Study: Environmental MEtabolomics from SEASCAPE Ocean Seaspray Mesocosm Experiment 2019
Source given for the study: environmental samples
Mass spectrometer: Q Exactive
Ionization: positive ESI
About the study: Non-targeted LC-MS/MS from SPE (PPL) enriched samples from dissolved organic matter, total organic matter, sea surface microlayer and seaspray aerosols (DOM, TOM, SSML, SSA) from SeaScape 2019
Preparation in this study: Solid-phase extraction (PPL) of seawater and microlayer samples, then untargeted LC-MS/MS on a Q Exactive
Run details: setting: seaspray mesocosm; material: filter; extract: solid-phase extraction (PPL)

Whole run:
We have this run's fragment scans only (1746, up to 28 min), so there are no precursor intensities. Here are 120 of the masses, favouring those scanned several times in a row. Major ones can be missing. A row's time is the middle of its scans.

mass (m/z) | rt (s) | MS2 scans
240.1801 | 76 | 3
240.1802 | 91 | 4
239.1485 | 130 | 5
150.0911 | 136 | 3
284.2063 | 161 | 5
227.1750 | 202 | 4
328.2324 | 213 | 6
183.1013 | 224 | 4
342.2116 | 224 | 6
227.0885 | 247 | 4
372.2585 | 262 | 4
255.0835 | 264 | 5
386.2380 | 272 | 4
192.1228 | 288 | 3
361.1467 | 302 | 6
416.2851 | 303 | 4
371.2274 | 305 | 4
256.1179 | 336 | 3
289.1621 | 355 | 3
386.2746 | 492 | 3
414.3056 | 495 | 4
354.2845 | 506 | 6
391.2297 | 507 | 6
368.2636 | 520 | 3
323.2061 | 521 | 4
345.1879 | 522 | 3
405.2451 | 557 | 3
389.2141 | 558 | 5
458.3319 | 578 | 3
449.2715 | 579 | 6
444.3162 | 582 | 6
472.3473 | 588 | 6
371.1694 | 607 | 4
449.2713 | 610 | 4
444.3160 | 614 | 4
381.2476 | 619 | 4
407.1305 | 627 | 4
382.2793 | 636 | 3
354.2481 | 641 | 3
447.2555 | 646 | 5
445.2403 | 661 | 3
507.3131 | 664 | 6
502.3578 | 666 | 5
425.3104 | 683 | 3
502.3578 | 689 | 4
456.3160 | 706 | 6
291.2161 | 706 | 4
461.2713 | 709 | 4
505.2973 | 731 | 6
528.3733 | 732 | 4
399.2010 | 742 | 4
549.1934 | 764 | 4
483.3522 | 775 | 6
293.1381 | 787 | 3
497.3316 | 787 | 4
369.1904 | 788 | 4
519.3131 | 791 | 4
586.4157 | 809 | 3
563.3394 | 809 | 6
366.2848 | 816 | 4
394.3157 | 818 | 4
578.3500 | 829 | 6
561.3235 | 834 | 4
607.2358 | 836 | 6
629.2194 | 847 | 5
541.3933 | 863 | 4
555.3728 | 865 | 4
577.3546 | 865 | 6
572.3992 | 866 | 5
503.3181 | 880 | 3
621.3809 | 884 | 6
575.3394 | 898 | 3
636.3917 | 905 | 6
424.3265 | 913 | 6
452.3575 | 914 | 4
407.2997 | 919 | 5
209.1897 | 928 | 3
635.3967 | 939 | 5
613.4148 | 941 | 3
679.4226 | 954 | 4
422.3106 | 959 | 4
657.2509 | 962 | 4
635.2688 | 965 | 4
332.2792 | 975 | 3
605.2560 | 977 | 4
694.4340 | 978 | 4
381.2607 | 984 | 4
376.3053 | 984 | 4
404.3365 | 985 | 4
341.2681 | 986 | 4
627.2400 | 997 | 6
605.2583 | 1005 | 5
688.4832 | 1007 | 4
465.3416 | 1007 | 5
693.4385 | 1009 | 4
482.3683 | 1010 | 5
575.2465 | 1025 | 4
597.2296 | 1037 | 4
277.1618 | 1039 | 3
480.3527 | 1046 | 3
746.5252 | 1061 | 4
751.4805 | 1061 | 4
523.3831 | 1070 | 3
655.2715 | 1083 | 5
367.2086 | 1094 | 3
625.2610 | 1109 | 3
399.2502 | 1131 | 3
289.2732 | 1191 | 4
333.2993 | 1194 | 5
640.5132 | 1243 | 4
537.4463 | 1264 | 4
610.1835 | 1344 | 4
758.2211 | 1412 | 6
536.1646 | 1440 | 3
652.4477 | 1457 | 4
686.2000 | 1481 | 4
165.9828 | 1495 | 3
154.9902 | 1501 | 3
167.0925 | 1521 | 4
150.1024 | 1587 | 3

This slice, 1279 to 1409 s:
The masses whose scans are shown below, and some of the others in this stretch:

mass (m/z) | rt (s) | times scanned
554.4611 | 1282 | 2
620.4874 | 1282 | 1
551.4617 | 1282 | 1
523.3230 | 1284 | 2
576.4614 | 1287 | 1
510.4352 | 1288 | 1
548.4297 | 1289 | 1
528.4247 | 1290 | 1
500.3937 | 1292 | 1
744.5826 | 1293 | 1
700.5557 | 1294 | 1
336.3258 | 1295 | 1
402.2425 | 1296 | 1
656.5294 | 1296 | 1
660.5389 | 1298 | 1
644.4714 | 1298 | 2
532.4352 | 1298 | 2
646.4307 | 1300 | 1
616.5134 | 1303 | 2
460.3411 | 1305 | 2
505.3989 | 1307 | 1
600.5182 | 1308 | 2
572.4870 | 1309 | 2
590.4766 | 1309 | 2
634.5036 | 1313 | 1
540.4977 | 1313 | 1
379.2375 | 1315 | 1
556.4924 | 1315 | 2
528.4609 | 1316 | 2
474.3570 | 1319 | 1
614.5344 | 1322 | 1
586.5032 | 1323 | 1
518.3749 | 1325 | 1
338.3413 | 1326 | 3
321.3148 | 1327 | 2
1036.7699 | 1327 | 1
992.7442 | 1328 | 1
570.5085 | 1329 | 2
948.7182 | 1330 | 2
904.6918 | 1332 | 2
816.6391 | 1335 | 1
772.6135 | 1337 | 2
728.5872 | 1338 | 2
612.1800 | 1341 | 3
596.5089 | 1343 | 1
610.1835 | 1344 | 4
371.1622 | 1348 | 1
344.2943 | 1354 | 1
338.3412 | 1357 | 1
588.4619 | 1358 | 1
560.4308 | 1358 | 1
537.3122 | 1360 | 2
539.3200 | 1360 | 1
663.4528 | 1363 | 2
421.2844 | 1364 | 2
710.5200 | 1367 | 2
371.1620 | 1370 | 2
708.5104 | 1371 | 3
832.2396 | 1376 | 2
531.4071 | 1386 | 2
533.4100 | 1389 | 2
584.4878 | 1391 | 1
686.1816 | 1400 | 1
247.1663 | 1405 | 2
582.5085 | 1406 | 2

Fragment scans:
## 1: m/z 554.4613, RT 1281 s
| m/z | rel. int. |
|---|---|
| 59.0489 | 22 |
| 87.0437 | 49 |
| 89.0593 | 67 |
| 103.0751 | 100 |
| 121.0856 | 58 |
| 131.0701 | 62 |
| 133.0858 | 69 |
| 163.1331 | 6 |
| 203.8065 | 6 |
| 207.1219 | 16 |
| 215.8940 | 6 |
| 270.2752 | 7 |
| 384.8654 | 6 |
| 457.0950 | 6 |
C29H64NO8+; most likely C29H60O8 as [M+NH4]+. No structure assigned. This scan alone may not settle the call. Estimated probability 0.90.
Assigned peaks: 207.1219: C9H19O5+; 163.1331: C8H19O3+; 131.0701: C6H11O3+; 121.0856: C5H13O3+; 103.0751: C5H11O2+; 87.0437: C4H7O2+; 59.0489: C3H7O+
Candidates for C29H60O8 [M+NH4]+, with the chance of each: CCCCCCCCCCCCCCCOCCOCCOCCOCCOCCOCCOCCO 49%; CC(C)CCCC(C)CCCC(C)CCOCCOCCOCCOCCOCCOCCOCCO 3%; none of these 48%

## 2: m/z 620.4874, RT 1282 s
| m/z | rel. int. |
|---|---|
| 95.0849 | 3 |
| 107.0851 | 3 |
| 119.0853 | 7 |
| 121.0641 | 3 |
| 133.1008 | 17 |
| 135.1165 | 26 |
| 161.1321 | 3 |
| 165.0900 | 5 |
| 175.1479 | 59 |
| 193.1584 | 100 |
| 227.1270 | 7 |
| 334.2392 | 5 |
Tentative formulas, best first: C37H66NO6+ 0.84. Under C37H66NO6+: assigned product ions: 227.1270 C12H19O4+, 193.1584 C13H21O+, 175.1479 C13H19+, 165.0900 C10H13O2+, 135.1165 C10H15+, 133.1008 C10H13+, 119.0853 C9H11+.

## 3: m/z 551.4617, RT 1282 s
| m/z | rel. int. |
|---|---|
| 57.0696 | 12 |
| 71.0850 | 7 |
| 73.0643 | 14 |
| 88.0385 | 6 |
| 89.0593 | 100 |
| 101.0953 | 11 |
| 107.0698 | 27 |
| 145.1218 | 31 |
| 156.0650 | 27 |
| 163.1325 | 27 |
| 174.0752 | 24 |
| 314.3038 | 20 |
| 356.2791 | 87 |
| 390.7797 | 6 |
Tentative formulas, best first: C29H63N2O7+ 0.12. By mass alone: 163.1325 C8H19O3+, 156.0650 C7H10NO3+, 145.1218 C8H17O2+, 107.0698 C4H11O3+, 89.0593 C4H9O2+, 73.0643 C4H9O+, 71.0850 C5H11+, 57.0696 C4H9+. Often a marker: 89.0593 (polyethylene glycol unit); isomers are possible.

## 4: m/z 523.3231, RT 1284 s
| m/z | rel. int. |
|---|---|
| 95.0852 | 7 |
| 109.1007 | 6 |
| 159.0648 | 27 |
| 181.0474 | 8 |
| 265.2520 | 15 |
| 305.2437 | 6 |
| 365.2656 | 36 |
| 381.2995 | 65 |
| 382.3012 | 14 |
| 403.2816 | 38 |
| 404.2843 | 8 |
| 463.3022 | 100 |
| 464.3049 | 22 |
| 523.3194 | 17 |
Tentatively 2,3-diacetyloxypropyl 12-acetyloxyoctadecanoate, CCCCCCC(CCCCCCCCCCC(=O)OCC(COC(C)=O)OC(C)=O)OC(C)=O or a related isomer (C27H48O8, [M+Na]+). Estimated probability 0.51.
Assigned peaks: 523.3194: C27H48NaO8+ precursor; 463.3022: C25H44NaO6+ (C2H4O2 lost); 403.2816: C23H40NaO4+; 381.2995: C23H41O4+; 365.2656: C20H38NaO4+; 305.2437: C18H34NaO2+; 265.2520: C18H33O+; 181.0474: C7H10NaO4+; 159.0648: C7H11O4+; 109.1007: C8H13+; 95.0852: C7H11+
Candidates for C27H48O8 [M+Na]+, with the chance of each: 2,3-diacetyloxypropyl 12-acetyloxyoctadecanoate, CCCCCCC(CCCCCCCCCCC(=O)OCC(COC(C)=O)OC(C)=O)OC(C)=O 37%; 1,3-diacetyloxypropan-2-yl 12-acetyloxyoctadecanoate, CCCCCCC(CCCCCCCCCCC(=O)OC(COC(C)=O)COC(C)=O)OC(C)=O 7%; CCCCCCCC(CCCCCCCCCC(=O)OCC(COC(C)=O)OC(C)=O)OC(C)=O 6%; 2,3-diacetyloxypropyl 3-acetyloxyoctadecanoate, CCCCCCCCCCCCCCCC(CC(=O)OCC(COC(C)=O)OC(C)=O)OC(C)=O 3%; none of these 47%

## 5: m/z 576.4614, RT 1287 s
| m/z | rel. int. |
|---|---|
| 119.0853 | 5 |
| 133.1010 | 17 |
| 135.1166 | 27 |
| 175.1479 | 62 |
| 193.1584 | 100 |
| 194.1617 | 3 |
Tentative formulas, best first: C35H62NO5+ 0.89. If right, neutral C35H58O5, [M+NH4]+. Under C35H62NO5+: assigned product ions: 193.1584 C13H21O+, 175.1479 C13H19+, 135.1166 C10H15+, 133.1010 C10H13+, 119.0853 C9H11+.

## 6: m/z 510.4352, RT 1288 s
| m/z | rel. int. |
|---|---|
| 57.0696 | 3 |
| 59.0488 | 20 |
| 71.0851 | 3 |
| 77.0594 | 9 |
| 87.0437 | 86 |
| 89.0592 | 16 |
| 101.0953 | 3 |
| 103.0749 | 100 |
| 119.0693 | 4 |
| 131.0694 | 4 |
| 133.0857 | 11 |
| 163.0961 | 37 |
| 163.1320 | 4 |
C27H60NO7+; most likely C27H56O7 as [M+NH4]+. No structure assigned. Estimated probability 0.84. Class: Organooxygen compounds.
Assigned peaks: 163.0961: C7H15O4+; 131.0694: C6H11O3+; 119.0693: C5H11O3+; 103.0749: C5H11O2+; 87.0437: C4H7O2+; 77.0594: C3H9O2+; 59.0488: C3H7O+

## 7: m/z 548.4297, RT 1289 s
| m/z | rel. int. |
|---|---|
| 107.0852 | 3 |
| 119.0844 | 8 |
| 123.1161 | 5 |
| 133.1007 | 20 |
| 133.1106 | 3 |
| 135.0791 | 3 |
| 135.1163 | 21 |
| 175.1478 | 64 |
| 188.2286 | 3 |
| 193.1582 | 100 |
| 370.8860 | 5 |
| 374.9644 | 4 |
Ion formula C33H58NO5+; adduct and structure open. Estimated probability 0.97.
Assigned peaks: 193.1582: C13H21O+; 175.1478: C13H19+; 135.1163: C10H15+; 133.1007: C10H13+; 123.1161: C9H15+; 119.0844: C9H11+

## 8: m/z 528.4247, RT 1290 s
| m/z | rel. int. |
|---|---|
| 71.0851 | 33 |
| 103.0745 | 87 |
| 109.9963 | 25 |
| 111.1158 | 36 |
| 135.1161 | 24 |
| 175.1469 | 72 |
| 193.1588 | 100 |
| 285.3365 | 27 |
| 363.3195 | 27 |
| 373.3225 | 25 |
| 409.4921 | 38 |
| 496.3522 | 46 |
By mass alone: 135.1161 C10H15+, 71.0851 C5H11+.

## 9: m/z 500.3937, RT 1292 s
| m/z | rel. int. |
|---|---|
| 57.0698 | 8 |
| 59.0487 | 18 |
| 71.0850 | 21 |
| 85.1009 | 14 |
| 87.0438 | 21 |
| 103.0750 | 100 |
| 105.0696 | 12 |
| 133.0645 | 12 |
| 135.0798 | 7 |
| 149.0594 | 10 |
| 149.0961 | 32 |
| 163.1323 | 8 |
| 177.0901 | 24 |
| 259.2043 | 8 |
Ion formula C28H54NO6+; adduct and structure open. Estimated probability 0.96. Class: Phenol ethers.
Assigned peaks: 259.2043: C18H27O+; 177.0901: C11H13O2+; 163.1323: C8H19O3+; 149.0961: C10H13O+; 149.0594: C9H9O2+; 135.0798: C9H11O+; 133.0645: C9H9O+; 105.0696: C8H9+; 103.0750: C5H11O2+; 87.0438: C4H7O2+; 85.1009: C6H13+; 71.0850: C5H11+; 59.0487: C3H7O+; 57.0698: C4H9+

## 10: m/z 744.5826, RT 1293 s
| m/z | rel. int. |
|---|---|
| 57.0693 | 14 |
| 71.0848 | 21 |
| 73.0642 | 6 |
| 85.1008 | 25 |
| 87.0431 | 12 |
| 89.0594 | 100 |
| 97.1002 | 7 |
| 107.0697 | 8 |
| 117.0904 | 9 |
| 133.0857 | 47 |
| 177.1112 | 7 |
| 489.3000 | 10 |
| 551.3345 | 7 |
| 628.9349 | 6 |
C38H82NO12+; most likely C38H78O12 as [M+NH4]+. No structure assigned. Estimated probability 0.94.
Assigned peaks: 177.1112: C8H17O4+; 133.0857: C6H13O3+; 117.0904: C6H13O2+; 107.0697: C4H11O3+; 97.1002: C7H13+; 89.0594: C4H9O2+; 87.0431: C4H7O2+; 85.1008: C6H13+; 73.0642: C4H9O+; 71.0848: C5H11+; 57.0693: C4H9+
Candidates for C38H78O12 [M+NH4]+, with the chance of each: CCCCCCCCCCCCCCCCOCCOCCOCCOCCOCCOCCOCCOCCOCCOCCOCCO 44%; none of these 56%

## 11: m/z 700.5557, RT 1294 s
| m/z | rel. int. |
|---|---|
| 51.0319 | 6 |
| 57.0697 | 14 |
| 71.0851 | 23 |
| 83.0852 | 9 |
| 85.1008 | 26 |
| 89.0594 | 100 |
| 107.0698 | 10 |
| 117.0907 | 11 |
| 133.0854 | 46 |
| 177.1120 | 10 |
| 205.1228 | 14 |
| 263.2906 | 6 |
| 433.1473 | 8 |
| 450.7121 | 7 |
Tentatively CCCCCCCCCCCCCCCCOCCOCCOCCOCCOCCOCCOCCOCCOCCOCCO or a related isomer (C36H74O11, [M+NH4]+). Estimated probability 0.53. Class: Organooxygen compounds.
Assigned peaks: 205.1228: C13H17O2+; 177.1120: C8H17O4+; 133.0854: C6H13O3+; 117.0907: C6H13O2+; 107.0698: C4H11O3+; 89.0594: C4H9O2+; 85.1008: C6H13+; 83.0852: C6H11+; 71.0851: C5H11+; 57.0697: C4H9+

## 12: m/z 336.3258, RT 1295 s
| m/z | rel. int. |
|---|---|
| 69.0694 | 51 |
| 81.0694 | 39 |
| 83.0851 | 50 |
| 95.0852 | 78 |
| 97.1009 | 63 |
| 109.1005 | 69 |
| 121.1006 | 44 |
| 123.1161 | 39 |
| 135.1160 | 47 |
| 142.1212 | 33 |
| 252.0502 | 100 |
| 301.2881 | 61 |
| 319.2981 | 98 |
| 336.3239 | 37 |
Ion formula C22H42NO+; adduct and structure open. Estimated probability 0.93.
Assigned peaks: 336.3239: C22H42NO+ precursor; 319.2981: C22H39O+ (NH3 lost); 301.2881: C22H37+ (H2O + NH3 lost); 135.1160: C10H15+; 123.1161: C9H15+; 121.1006: C9H13+; 109.1005: C8H13+; 97.1009: C7H13+; 95.0852: C7H11+; 83.0851: C6H11+; 81.0694: C6H9+; 69.0694: C5H9+

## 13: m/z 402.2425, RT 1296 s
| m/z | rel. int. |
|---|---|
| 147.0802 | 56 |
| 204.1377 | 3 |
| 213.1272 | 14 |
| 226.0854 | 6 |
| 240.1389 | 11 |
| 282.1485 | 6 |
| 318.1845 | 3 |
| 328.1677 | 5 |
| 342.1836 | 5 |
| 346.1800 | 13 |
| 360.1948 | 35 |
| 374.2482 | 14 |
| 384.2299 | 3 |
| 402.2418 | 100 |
Tentative composition C27H32NO2+. Estimated probability 0.84.
Assigned peaks: 402.2418: C27H32NO2+ precursor; 374.2482: C26H32NO+ (CO lost); 360.1948: C24H26NO2+ (C3H6 lost); 346.1800: C23H24NO2+ (C4H8 lost); 342.1836: C24H24NO+ (C3H8O lost); 318.1845: C22H24NO+ (C5H8O lost); 282.1485: C18H20NO2+; 226.0854: C14H12NO2+; 213.1272: C15H17O+; 204.1377: C13H18NO+; 147.0802: C10H11O+

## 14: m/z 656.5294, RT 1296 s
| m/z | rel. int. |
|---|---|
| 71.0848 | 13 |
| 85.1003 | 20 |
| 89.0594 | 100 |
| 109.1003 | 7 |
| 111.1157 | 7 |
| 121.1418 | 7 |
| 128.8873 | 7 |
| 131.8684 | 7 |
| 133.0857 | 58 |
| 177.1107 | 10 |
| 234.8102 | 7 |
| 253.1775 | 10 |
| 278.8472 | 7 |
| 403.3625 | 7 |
Tentatively CCCCCCCCCCCCCCCCOCCOCCOCCOCCOCCOCCOCCOCCOCCO or a related isomer (C34H70O10, [M+NH4]+). Estimated probability 0.60. Class: Organooxygen compounds.
Assigned peaks: 111.1157: C8H15+; 109.1003: C8H13+; 85.1003: C6H13+; 71.0848: C5H11+

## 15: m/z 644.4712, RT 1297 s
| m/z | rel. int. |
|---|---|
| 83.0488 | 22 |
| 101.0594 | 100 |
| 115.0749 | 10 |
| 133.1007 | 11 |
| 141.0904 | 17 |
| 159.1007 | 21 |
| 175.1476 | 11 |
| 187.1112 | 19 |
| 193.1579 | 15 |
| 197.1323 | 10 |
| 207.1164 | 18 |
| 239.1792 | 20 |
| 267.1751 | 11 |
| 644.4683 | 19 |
By mass alone: 141.0904 C8H13O2+, 133.1007 C10H13+, 115.0749 C6H11O2+, 101.0594 C5H9O2+, 83.0488 C5H7O+.

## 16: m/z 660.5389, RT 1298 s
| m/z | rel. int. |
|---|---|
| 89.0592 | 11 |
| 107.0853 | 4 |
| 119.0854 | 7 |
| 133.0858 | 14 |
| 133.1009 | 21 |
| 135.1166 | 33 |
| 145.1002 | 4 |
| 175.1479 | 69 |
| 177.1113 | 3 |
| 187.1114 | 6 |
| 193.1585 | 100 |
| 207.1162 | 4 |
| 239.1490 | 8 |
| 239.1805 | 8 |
Tentative formulas, best first: C37H74NO8+ 0.52. Under C37H74NO8+: fragment formulas: 239.1490 C10H23O6+, 193.1585 C13H21O+, 187.1114 C13H15O+, 175.1479 C13H19+, 135.1166 C10H15+, 133.1009 C10H13+, 119.0854 C9H11+.

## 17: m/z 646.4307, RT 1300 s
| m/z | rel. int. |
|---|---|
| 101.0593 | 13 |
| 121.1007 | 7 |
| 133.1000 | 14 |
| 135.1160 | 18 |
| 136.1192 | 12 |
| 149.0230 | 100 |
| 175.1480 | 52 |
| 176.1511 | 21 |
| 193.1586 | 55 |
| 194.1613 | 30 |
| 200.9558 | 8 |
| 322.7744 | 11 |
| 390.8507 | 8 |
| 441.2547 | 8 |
By mass alone: 135.1160 C10H15+, 121.1007 C9H13+, 101.0593 C5H9O2+.

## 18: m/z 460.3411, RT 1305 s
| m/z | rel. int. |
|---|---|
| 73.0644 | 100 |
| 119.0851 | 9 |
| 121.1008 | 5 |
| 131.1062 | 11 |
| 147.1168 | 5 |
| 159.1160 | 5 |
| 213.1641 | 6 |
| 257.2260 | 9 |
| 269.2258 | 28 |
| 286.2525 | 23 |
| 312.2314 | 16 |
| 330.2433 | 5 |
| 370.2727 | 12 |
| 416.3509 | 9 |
Ion formula C28H46NO4+; adduct and structure open. Estimated probability 0.98. Class: Prenol lipids.
Assigned peaks: 416.3509: C27H46NO2+ (CO2 lost); 370.2727: C24H36NO2+ (C4H10O2 lost); 312.2314: C21H30NO+; 286.2525: C20H32N+; 269.2258: C20H29+; 257.2260: C19H29+; 213.1641: C16H21+; 159.1160: C12H15+; 147.1168: C11H15+; 131.1062: C7H15O2+; 121.1008: C9H13+; 119.0851: C9H11+; 73.0644: C4H9O+

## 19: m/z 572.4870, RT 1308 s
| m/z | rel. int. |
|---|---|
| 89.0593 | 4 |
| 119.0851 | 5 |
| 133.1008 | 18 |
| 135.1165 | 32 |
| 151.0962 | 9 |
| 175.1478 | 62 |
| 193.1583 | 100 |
Tentative composition C33H66NO6+. Another ion of the same compound would help confirm this. Estimated probability 0.83.
Assigned peaks: 193.1583: C13H21O+; 175.1478: C13H19+; 151.0962: C6H15O4+; 135.1165: C10H15+; 133.1008: C10H13+; 119.0851: C9H11+

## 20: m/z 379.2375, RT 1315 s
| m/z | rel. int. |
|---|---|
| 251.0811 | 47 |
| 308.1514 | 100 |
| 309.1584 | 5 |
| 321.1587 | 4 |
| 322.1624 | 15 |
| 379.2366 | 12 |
C24H31N2O2+; most likely C24H30N2O2 as [M+H]+. No structure assigned. Estimated probability 0.97. Class: Anthracenes.
Assigned peaks: 379.2366: C24H31N2O2+ precursor; 309.1584: C19H21N2O2+ (C5H10 lost); 308.1514: C19H20N2O2+•; 251.0811: C15H11N2O2+
Candidates for C24H30N2O2 [M+H]+, with the chance of each: 1,4-bis(pentylamino)anthracene-9,10-dione, CCCCCNc1ccc(NCCCCC)c2c1C(=O)c1ccccc1C2=O 51%; 1,4-bis(3-methylbutylamino)anthracene-9,10-dione, CC(C)CCNc1ccc(NCCC(C)C)c2c1C(=O)c1ccccc1C2=O 10%; none of these 39%

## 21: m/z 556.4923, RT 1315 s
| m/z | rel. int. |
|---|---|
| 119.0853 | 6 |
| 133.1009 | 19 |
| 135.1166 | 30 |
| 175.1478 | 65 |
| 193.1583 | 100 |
Ion C33H66NO5+; neutral C33H62O5, RDBE 3; structure open.
Assigned peaks: 193.1583: C13H21O+; 175.1478: C13H19+; 135.1166: C10H15+; 133.1009: C10H13+; 119.0853: C9H11+

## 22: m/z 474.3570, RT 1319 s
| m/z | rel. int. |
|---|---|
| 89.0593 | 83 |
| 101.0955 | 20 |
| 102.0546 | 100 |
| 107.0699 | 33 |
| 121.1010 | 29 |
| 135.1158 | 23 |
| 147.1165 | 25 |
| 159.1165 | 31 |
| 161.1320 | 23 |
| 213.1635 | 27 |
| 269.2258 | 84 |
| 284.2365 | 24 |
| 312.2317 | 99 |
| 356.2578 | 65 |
Ion formula C29H48NO4+; adduct and structure open. Estimated probability 0.96.
Assigned peaks: 356.2578: C23H34NO2+; 312.2317: C21H30NO+; 284.2365: C20H30N+; 269.2258: C20H29+; 213.1635: C16H21+; 161.1320: C12H17+; 159.1165: C12H15+; 147.1165: C11H15+; 135.1158: C10H15+; 121.1010: C9H13+; 107.0699: C4H11O3+; 102.0546: C4H8NO2+; 101.0955: C6H13O+

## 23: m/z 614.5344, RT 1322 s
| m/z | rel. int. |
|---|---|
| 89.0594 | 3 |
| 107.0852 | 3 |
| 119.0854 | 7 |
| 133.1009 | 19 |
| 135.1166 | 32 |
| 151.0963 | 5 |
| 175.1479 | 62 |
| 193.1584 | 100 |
Tentative composition C36H72NO6+. Estimated probability 0.58.
Assigned peaks: 193.1584: C13H21O+; 175.1479: C13H19+; 151.0963: C6H15O4+; 135.1166: C10H15+; 133.1009: C10H13+; 119.0854: C9H11+

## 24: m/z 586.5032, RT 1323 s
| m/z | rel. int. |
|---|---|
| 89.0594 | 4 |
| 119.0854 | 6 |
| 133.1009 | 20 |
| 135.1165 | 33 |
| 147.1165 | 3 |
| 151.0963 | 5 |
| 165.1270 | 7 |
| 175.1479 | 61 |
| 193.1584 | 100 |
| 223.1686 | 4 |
Tentative composition C34H68NO6+. Estimated probability 0.51.
Assigned peaks: 193.1584: C13H21O+; 175.1479: C13H19+; 165.1270: C11H17O+; 151.0963: C6H15O4+; 135.1165: C10H15+; 133.1009: C10H13+; 119.0854: C9H11+

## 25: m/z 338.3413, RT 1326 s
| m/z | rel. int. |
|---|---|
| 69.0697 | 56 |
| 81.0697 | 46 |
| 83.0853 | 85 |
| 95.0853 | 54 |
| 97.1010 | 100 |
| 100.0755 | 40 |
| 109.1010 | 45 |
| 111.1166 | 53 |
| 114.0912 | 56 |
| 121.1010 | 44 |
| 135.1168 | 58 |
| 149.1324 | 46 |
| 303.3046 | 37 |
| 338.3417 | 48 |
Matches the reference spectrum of FA 22:1 amide: C22H43NO, ion [M+H]+.
Assigned peaks: 338.3417: C22H44NO+ precursor; 303.3046: C22H39+ (H2O + NH3 lost); 149.1324: C11H17+; 135.1168: C10H15+; 121.1010: C9H13+; 114.0912: C6H12NO+; 111.1166: C8H15+; 109.1010: C8H13+; 100.0755: C5H10NO+; 97.1010: C7H13+; 95.0853: C7H11+; 83.0853: C6H11+; 81.0697: C6H9+; 69.0697: C5H9+

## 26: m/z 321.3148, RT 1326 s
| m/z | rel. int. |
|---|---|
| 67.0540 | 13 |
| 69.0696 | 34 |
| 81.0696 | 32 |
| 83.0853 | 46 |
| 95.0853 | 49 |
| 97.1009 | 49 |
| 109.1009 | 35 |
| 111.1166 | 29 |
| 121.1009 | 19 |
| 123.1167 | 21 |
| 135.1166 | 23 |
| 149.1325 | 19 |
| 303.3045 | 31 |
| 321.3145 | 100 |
Comes out with scan 25, and the two masses fit one molecule, C22H43NO, as [M+H]+ there and [M+H-NH3]+ here. The ion is then C22H41O+.
Assigned peaks: 321.3145: C22H41O+ precursor; 303.3045: C22H39+ (H2O lost); 149.1325: C11H17+; 135.1166: C10H15+; 123.1167: C9H15+; 121.1009: C9H13+; 111.1166: C8H15+; 109.1009: C8H13+; 97.1009: C7H13+; 95.0853: C7H11+; 83.0853: C6H11+; 81.0696: C6H9+; 69.0696: C5H9+; 67.0540: C5H7+

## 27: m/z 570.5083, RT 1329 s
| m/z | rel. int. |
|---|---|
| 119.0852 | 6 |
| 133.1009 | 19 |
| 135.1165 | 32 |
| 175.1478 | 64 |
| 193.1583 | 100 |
Level 4: C34H64O5 | [M+NH4]+.
Assigned peaks: 193.1583: C13H21O+; 175.1478: C13H19+; 135.1165: C10H15+; 133.1009: C10H13+; 119.0852: C9H11+

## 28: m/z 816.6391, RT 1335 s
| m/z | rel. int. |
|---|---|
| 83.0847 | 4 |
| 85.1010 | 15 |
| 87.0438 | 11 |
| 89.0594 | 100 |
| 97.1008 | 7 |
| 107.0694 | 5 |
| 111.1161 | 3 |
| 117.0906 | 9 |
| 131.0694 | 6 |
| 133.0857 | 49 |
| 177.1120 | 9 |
C42H90NO13+; most likely C42H86O13 as [M+NH4]+. No structure assigned. Estimated probability 0.93. Class: Organooxygen compounds.
Assigned peaks: 177.1120: C8H17O4+; 133.0857: C6H13O3+; 131.0694: C6H11O3+; 117.0906: C6H13O2+; 107.0694: C4H11O3+; 97.1008: C7H13+; 89.0594: C4H9O2+; 87.0438: C4H7O2+; 85.1010: C6H13+; 83.0847: C6H11+
Candidates for C42H86O13 [M+NH4]+, with the chance of each: CCCCCCCCCCCCCCCCCCOCCOCCOCCOCCOCCOCCOCCOCCOCCOCCOCCOCCO 49%; none of these 51%

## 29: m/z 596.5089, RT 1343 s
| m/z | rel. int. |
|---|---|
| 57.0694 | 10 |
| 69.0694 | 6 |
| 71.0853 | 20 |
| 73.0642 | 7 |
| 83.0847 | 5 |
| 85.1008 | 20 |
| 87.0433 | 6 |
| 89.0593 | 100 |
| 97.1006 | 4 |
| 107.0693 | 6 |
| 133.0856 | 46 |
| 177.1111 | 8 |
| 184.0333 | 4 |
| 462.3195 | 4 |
C32H70NO8+; most likely C32H66O8 as [M+NH4]+. No structure assigned. Estimated probability 0.95. Class: Organooxygen compounds.
Assigned peaks: 107.0693: C4H11O3+; 87.0433: C4H7O2+; 85.1008: C6H13+; 83.0847: C6H11+; 73.0642: C4H9O+; 71.0853: C5H11+; 69.0694: C5H9+; 57.0694: C4H9+
Candidates for C32H66O8 [M+NH4]+, with the chance of each: CCCCCCCCCCCCCCCCCCOCCOCCOCCOCCOCCOCCOCCO 51%; none of these 49%

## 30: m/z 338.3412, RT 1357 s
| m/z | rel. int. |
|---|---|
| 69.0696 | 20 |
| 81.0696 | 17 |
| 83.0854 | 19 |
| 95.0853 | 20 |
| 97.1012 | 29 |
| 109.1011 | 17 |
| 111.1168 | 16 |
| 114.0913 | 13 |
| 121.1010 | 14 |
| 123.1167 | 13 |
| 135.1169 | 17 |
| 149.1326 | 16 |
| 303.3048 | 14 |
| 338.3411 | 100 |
[M+H]+ of C22H43NO. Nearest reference: FA 22:1 amide; the fit is partial. The chain is known only by its carbons and double bonds. (fatty acid amide).
Assigned peaks: 338.3411: C22H44NO+ precursor; 303.3048: C22H39+ (H2O + NH3 lost); 149.1326: C11H17+; 135.1169: C10H15+; 123.1167: C9H15+; 121.1010: C9H13+; 114.0913: C6H12NO+; 111.1168: C8H15+; 109.1011: C8H13+; 97.1012: C7H13+; 95.0853: C7H11+; 83.0854: C6H11+; 81.0696: C6H9+; 69.0696: C5H9+

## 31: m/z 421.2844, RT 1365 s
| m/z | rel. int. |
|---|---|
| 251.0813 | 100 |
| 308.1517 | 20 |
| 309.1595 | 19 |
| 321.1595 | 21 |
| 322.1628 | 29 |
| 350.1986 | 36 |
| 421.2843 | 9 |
C27H37N2O2+; most likely C27H36N2O2 as [M+H]+. No structure assigned. Estimated probability 1.00.
Assigned peaks: 421.2843: C27H37N2O2+ precursor; 350.1986: C22H26N2O2+•; 321.1595: C20H21N2O2+; 309.1595: C19H21N2O2+; 308.1517: C19H20N2O2+•; 251.0813: C15H11N2O2+
Candidates for C27H36N2O2 [M+H]+, with the chance of each: 1-(2-ethylhexylamino)-4-(pentylamino)anthracene-9,10-dione, CCCCCNc1ccc(NCC(CC)CCCC)c2c1C(=O)c1ccccc1C2=O 10%; CCCCCCCCNc1ccc(NCCCCC)c2c1C(=O)c1ccccc1C2=O (in silico) 9%; CCCCC(CC)CNc1ccc(NCCC(C)C)c2c1C(=O)c1ccccc1C2=O 9%; none of these 72%

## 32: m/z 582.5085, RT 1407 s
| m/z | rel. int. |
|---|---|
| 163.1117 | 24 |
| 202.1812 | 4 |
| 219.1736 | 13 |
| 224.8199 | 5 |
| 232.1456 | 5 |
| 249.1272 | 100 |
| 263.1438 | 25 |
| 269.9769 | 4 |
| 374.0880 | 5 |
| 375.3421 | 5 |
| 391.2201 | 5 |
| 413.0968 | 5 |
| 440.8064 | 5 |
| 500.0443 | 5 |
Tentative formulas, best first: C35H68NO5+ 0.47. By mass alone: 163.1117 C11H15O+.

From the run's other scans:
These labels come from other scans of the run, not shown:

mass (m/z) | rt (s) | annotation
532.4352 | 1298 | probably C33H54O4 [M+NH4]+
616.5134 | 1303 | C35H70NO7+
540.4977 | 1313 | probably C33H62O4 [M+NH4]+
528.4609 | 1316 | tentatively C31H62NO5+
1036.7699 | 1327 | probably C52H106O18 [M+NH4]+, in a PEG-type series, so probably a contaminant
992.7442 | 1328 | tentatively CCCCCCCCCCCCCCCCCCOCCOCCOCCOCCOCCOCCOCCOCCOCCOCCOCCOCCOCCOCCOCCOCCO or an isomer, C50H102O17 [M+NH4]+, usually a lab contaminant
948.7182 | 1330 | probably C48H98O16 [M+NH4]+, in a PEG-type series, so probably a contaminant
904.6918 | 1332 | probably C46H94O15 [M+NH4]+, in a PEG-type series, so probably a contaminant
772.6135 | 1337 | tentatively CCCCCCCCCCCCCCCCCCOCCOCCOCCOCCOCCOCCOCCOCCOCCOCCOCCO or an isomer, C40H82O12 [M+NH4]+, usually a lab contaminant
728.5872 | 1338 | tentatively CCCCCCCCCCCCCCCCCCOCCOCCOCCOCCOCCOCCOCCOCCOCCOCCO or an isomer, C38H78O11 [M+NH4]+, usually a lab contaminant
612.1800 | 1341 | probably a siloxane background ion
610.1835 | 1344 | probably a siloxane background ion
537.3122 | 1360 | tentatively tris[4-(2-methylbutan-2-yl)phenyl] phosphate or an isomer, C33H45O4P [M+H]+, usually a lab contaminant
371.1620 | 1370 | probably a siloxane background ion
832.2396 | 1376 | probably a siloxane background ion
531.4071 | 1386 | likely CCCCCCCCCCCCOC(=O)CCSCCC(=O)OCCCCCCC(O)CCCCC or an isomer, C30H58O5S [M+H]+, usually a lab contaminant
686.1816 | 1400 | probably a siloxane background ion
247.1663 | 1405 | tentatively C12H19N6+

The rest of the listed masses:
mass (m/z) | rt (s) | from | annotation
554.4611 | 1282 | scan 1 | probably C29H60O8 [M+NH4]+
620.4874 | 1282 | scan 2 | unassigned
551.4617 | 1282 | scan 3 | unassigned
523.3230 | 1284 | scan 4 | tentatively 2,3-diacetyloxypropyl 12-acetyloxyoctadecanoate or an isomer, C27H48O8 [M+Na]+
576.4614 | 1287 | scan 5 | unassigned
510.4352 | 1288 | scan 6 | probably C27H56O7 [M+NH4]+
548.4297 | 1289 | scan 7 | C33H58NO5+
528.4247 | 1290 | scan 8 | unassigned
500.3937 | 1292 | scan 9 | C28H54NO6+
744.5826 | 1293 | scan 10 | probably C38H78O12 [M+NH4]+
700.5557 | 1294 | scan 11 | tentatively CCCCCCCCCCCCCCCCOCCOCCOCCOCCOCCOCCOCCOCCOCCOCCO or an isomer, C36H74O11 [M+NH4]+, usually a lab contaminant
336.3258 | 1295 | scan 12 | C22H42NO+
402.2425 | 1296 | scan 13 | tentatively C27H32NO2+
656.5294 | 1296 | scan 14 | tentatively CCCCCCCCCCCCCCCCOCCOCCOCCOCCOCCOCCOCCOCCOCCO or an isomer, C34H70O10 [M+NH4]+, usually a lab contaminant
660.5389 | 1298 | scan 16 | unassigned
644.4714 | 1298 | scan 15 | unassigned
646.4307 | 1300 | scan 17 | unassigned
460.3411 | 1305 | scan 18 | C28H46NO4+
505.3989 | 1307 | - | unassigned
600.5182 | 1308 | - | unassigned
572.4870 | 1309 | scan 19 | tentatively C33H66NO6+
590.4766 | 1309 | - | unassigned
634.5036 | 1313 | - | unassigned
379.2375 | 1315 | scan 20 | probably C24H30N2O2 [M+H]+
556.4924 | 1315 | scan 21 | C33H66NO5+
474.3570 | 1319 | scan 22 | C29H48NO4+
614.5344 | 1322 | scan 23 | tentatively C36H72NO6+
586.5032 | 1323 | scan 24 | tentatively C34H68NO6+
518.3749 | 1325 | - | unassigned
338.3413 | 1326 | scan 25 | putatively FA 22:1 amide, C22H43NO [M+H]+, usually a lab contaminant
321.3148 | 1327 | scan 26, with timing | probably [M+H-NH3]+ of the molecule that gives 338.3413 (putatively FA 22:1 amide), usually a lab contaminant
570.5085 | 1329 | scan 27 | probably C34H64O5 [M+NH4]+
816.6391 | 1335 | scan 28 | probably C42H86O13 [M+NH4]+, in a PEG-type series, so probably a contaminant
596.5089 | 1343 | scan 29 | probably C32H66O8 [M+NH4]+
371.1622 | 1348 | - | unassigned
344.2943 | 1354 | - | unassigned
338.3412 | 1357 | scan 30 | tentatively FA 22:1 amide or an isomer, C22H43NO [M+H]+, usually a lab contaminant
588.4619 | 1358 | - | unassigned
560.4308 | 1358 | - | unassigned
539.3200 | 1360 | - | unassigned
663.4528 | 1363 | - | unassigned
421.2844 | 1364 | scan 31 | probably C27H36N2O2 [M+H]+
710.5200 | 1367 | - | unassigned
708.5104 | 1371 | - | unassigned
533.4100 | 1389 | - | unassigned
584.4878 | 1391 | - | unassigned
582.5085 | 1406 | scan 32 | unassigned

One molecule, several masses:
- At 1326 s, 2 masses probably come from one molecule, putatively FA 22:1 amide (C22H43NO), usually a lab contaminant: 338.3413 [M+H]+ and 321.3148 [M+H-NH3]+.